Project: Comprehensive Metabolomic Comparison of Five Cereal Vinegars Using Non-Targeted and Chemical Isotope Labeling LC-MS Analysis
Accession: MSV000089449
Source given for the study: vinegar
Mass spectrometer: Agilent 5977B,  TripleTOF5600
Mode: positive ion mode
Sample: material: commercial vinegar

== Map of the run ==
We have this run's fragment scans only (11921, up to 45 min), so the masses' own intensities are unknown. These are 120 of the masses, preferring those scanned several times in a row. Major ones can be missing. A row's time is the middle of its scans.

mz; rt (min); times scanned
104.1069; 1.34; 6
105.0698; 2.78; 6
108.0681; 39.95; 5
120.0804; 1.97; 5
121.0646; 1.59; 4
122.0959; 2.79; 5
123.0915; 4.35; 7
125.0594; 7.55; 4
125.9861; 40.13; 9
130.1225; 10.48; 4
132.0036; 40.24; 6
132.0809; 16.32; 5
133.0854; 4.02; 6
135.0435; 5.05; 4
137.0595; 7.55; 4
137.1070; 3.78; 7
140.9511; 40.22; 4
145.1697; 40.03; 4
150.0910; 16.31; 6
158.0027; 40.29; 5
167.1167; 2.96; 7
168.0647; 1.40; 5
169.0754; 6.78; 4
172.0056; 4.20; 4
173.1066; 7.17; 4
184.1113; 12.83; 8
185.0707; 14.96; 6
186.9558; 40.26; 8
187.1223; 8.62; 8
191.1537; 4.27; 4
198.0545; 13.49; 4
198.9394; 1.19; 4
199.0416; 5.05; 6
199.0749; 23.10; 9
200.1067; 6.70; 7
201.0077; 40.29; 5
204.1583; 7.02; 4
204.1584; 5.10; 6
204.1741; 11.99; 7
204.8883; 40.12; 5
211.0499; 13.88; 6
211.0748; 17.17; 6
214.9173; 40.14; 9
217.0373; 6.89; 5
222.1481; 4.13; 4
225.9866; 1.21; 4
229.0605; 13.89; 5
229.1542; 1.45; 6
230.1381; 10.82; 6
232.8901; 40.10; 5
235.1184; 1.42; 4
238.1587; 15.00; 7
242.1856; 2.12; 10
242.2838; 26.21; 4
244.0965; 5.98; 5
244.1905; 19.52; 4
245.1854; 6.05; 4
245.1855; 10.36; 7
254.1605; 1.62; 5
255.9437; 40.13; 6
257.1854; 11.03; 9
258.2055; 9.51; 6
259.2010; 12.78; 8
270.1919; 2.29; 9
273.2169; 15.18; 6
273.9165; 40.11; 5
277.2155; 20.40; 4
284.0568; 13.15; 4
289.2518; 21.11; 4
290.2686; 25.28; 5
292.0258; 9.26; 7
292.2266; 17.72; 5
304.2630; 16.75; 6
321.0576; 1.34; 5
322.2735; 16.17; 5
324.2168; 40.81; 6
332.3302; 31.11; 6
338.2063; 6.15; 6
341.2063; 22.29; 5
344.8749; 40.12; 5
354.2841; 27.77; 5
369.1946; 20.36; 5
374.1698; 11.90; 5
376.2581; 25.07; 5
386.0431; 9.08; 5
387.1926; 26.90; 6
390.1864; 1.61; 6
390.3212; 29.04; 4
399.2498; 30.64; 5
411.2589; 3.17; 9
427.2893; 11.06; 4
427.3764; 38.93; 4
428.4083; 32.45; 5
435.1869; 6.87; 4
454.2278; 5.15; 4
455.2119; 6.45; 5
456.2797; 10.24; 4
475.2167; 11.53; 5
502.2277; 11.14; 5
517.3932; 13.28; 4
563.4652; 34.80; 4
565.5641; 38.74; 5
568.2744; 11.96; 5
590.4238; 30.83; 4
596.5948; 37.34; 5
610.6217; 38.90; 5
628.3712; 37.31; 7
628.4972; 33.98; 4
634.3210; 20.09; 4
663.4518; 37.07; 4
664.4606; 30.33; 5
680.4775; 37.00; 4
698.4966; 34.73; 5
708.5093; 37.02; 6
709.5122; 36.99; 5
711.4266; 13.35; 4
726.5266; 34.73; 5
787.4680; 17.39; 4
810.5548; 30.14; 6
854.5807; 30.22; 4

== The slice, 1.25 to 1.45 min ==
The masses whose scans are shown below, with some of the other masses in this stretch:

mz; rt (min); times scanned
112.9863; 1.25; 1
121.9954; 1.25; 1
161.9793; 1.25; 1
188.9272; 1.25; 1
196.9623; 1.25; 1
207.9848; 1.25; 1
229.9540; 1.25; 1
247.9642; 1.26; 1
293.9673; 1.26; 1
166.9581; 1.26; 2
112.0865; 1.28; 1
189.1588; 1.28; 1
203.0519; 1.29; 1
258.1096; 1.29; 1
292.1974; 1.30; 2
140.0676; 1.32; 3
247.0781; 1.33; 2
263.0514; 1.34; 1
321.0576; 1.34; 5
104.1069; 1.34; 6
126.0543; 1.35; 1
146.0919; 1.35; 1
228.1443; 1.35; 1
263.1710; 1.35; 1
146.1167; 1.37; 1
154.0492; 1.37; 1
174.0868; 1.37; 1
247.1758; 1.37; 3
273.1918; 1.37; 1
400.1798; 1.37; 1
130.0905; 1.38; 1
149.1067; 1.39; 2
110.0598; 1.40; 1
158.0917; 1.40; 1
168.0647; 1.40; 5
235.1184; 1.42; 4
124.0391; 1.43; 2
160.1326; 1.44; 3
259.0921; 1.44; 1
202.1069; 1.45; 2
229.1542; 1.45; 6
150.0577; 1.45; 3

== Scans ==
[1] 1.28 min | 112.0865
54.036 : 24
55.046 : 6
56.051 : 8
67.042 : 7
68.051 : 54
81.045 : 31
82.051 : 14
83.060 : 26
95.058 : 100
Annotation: Neutral formula C5H9N3 ([M+H]+); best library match Histamine, SMILES NCCc1c[nH]cn1.
Fragment ions: 68.051: C4H6N+ (CH4N2 lost); 81.045: C4H5N2+ (CH5N lost); 83.060: C4H7N2+ (CH3N lost)

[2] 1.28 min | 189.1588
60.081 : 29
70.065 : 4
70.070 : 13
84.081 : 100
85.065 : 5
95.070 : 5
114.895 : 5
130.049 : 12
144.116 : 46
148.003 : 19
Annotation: The ion is C9H21N2O2+. A better scan would help confirm this.
Fragment ions: 60.081: C3H10N+; 70.065: C4H8N+; 84.081: C5H10N+; 85.065: C5H9O+

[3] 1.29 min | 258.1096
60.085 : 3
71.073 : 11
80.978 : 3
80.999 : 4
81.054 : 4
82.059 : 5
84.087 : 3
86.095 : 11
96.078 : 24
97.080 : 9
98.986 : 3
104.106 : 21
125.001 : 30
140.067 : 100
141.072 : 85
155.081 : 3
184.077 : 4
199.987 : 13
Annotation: The ion is C8H21NO6P+. A better scan would help confirm this. Some main peaks are unassigned, so the spectrum may be mixed.

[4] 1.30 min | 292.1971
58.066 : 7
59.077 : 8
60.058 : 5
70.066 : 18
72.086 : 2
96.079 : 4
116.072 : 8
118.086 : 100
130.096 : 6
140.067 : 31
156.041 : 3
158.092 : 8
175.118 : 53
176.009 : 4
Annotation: Fragments with one fitting formula: 116.072 C5H10NO2+.

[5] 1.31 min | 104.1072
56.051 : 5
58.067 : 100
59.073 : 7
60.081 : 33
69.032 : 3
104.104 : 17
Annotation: The ion is C5H14NO+. A better scan would help confirm this. Some main peaks are unassigned, so the spectrum may be mixed.

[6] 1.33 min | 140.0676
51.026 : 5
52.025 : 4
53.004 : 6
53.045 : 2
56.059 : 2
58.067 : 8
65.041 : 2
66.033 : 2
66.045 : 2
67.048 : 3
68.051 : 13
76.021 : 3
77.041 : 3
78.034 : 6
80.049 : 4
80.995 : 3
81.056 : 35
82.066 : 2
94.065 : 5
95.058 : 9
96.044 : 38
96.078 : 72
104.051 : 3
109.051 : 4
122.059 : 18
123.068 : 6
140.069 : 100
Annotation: Ion formula probably C5H11NNaO2+.
Fragment ions: 80.049: C5H6N+; 96.078: C4H11NNa+ (CO2 lost); 140.069: precursor
Candidates for C5H11NO2 [M+Na]+, with the chance of each: 0.13 5-(hydroxymethyl)pyrrolidin-3-ol, OCC1CC(O)CN1; 0.87 none of these

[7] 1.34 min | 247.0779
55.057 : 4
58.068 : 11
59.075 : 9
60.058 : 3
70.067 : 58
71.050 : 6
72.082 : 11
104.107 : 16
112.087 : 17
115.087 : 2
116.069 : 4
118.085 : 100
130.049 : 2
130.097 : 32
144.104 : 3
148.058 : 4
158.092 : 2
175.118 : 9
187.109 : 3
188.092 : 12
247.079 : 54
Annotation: Fragments with one fitting formula: 71.050 C4H7O+.

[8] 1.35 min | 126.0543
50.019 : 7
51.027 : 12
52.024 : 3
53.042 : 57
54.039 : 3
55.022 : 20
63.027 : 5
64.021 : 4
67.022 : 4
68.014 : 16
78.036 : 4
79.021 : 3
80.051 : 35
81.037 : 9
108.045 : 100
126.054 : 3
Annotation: Ion formula probably C6H8NO2+. This spectrum alone may not be enough to confirm it.

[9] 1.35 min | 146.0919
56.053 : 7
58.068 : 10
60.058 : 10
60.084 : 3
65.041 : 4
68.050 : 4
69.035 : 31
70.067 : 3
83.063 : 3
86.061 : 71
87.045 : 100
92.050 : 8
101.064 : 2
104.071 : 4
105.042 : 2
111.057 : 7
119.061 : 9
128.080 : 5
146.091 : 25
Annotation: Ion formula probably C5H12N3O2+. This spectrum alone may not be enough to confirm it.
Fragment ions: 68.050: C4H6N+ (CH6N2O2 lost); 86.061: C4H8NO+ (CH4N2O lost); 87.045: C4H7O2+ (CH5N3 lost); 104.071: C4H10NO2+ (CH2N2 lost); 146.091: precursor

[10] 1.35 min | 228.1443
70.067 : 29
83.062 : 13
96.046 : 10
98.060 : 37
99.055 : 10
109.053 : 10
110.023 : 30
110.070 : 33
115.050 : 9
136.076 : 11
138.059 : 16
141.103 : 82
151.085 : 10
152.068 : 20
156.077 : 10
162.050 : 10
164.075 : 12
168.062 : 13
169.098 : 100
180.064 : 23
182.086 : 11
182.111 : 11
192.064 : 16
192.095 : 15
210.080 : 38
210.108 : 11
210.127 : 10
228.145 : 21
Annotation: Ion C9H18N5O2+, likely [M+H]+ of C9H17N5O2; structure open. This spectrum alone may not be enough to confirm it.
Fragment ions: 98.060: C5H8NO+; 99.055: C4H7N2O+; 110.023: C5H4NO2+; 110.070: C5H8N3+; 115.050: C4H7N2O2+; 141.103: C7H13N2O+ (C2H5N3O lost); 156.077: C6H10N3O2+ (C3H8N2 lost); 169.098: C8H13N2O2+ (CH5N3 lost); 228.145: precursor
Candidates for C9H17N5O2 [M+H]+, with the chance of each: 0.11 CC1NC(=O)C(CCCNC(=N)N)NC1=O (in silico); 0.89 none of these

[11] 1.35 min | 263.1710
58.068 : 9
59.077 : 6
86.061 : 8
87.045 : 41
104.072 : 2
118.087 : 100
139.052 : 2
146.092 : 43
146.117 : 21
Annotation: Fragments with one fitting formula: 118.087 C5H12NO2+. Candidate ion formulas, none certain: C10H23N4O4+, score 0.14.

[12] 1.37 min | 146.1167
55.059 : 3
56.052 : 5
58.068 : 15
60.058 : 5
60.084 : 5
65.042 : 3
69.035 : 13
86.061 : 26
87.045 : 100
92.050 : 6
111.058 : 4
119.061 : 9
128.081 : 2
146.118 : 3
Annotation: Fragments with one fitting formula: 87.045 C4H7O2+, 86.061 C4H8NO+. Candidate ion formulas, none certain: C7H16NO2+, score 0.30.

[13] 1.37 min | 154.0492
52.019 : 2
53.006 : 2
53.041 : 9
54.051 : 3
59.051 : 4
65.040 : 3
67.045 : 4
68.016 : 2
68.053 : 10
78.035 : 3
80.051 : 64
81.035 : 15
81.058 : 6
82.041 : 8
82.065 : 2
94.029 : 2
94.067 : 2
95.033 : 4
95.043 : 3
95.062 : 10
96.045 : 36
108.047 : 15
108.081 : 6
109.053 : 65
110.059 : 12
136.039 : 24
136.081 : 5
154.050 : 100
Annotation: The ion is C7H8NO3+.
Fragment ions: 80.051: C5H6N+ (C2H2O3 lost); 81.035: C5H5O+ (C2H3NO2 lost); 96.045: C5H6NO+ (C2H2O2 lost); 109.053: C6H7NO+•; 136.039: C7H6NO2+ (H2O lost); 154.050: precursor
Candidates, with the chance of each: 0.07 2-(3-hydroxypyridin-1-ium-1-yl)acetic acid, O=C(O)C[n+]1cccc(O)c1 as [M]+; 0.03 2-(4-oxo-1-pyridinyl)acetic acid, O=C(O)Cn1ccc(=O)cc1 as [M+H]+; 0.90 none of these

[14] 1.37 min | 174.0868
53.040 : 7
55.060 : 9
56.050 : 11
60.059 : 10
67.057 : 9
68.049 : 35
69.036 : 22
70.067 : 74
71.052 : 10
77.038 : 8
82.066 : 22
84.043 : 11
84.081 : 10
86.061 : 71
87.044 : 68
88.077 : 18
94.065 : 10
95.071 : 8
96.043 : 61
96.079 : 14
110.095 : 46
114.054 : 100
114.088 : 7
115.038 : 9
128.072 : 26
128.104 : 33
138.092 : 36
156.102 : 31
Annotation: Ion formula probably C6H12N3O3+.

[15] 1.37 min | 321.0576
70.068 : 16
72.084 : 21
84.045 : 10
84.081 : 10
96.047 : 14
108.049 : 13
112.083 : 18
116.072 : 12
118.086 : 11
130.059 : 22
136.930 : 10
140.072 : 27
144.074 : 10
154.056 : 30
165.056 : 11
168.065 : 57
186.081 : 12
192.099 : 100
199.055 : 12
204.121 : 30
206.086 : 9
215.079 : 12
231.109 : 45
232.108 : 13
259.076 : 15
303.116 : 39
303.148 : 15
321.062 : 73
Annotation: Fragments with one fitting formula: 118.086 C5H12NO2+, 84.081 C5H10N+, 84.045 C4H6NO+.

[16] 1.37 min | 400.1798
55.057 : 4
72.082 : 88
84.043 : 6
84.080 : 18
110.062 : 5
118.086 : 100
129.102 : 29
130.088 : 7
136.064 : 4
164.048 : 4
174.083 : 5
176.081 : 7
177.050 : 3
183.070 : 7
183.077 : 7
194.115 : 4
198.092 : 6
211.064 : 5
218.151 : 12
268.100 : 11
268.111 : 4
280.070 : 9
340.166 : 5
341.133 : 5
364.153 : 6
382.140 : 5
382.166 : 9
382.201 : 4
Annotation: Fragments with one fitting formula: 118.086 C5H12NO2+, 84.080 C5H10N+, 72.082 C4H10N+.

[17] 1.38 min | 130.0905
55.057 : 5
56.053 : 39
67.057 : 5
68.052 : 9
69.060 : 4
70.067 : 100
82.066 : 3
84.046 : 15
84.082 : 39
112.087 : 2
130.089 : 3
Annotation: Not annotated.

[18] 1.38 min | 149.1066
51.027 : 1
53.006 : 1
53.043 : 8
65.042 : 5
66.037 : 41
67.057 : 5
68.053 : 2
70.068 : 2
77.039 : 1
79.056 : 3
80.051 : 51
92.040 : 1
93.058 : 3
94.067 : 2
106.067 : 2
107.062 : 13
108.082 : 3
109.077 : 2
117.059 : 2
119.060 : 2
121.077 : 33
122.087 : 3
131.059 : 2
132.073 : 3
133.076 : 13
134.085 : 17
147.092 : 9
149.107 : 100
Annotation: Ion formula probably C9H13N2+. This spectrum alone may not be enough to confirm it.

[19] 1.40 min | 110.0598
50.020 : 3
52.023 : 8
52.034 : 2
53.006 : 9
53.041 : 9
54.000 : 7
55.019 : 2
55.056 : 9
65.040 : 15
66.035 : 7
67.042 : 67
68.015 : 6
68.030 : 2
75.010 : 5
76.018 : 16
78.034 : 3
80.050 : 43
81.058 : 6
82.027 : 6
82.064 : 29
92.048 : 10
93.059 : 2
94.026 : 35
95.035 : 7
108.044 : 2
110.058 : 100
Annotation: Neutral losses: CO to 82.064, CH2O to 80.050, CH3NO to 65.040. Fragments with one fitting formula: 95.035 C3H3N4+, 80.050 C5H6N+.

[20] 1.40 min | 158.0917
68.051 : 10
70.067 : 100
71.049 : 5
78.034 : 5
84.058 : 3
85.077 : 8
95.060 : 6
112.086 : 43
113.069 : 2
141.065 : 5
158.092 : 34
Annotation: Ion C6H12N3O2+, likely [M+H]+ of C6H11N3O2; structure open. Some main peaks are unassigned, so the spectrum may be mixed.

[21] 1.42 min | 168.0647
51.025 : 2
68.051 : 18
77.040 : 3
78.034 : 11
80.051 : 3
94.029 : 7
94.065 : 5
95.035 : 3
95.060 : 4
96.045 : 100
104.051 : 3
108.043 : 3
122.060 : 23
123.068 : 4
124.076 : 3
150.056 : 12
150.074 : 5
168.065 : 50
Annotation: The ion is C8H10NO3+.
Fragment ions: 78.034: C5H4N+ (C3H6O3 lost); 94.029: C5H4NO+ (C3H6O2 lost); 94.065: C6H8N+ (C2H2O3 lost); 96.045: C5H6NO+ (C3H4O2 lost); 122.060: C7H8NO+ (CH2O2 lost); 150.056: C8H8NO2+ (H2O lost); 168.065: precursor

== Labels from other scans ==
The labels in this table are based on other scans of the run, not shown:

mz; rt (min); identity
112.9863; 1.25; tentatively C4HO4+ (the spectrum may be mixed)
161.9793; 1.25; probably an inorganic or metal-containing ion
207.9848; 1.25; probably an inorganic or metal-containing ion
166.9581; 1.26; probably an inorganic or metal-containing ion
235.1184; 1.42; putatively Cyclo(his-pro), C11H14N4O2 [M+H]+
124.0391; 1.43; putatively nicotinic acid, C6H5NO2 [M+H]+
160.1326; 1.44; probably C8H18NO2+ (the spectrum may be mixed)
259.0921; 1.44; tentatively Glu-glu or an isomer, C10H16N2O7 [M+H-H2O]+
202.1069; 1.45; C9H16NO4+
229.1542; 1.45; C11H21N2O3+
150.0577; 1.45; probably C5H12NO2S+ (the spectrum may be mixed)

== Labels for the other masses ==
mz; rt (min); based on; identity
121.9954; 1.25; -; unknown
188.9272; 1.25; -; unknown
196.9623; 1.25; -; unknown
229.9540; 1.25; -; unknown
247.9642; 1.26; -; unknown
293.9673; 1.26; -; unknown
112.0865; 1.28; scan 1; putatively Histamine, C5H9N3 [M+H]+
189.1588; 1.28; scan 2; probably C9H21N2O2+
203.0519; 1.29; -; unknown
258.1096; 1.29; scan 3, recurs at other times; probably C8H21NO6P+ (the spectrum may be mixed) (perhaps background, or a peak's tail)
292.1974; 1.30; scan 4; unknown
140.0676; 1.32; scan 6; tentatively C5H11NNaO2+
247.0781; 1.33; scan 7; unknown
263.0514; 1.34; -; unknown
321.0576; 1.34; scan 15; unknown
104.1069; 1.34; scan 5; probably C5H14NO+ (the spectrum may be mixed)
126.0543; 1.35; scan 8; tentatively C6H8NO2+
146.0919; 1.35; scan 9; tentatively C5H12N3O2+
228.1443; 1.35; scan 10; probably C9H17N5O2 [M+H]+
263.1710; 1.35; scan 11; unknown
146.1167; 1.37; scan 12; unknown
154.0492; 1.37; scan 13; C7H8NO3+
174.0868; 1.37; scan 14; tentatively C6H12N3O3+
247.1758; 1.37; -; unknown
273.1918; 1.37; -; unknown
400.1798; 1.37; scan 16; unknown
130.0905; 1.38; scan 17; unknown
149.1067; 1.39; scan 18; tentatively C9H13N2+
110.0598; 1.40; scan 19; unknown
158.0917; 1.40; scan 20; probably C6H11N3O2 [M+H]+ (the spectrum may be mixed)
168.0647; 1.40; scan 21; C8H10NO3+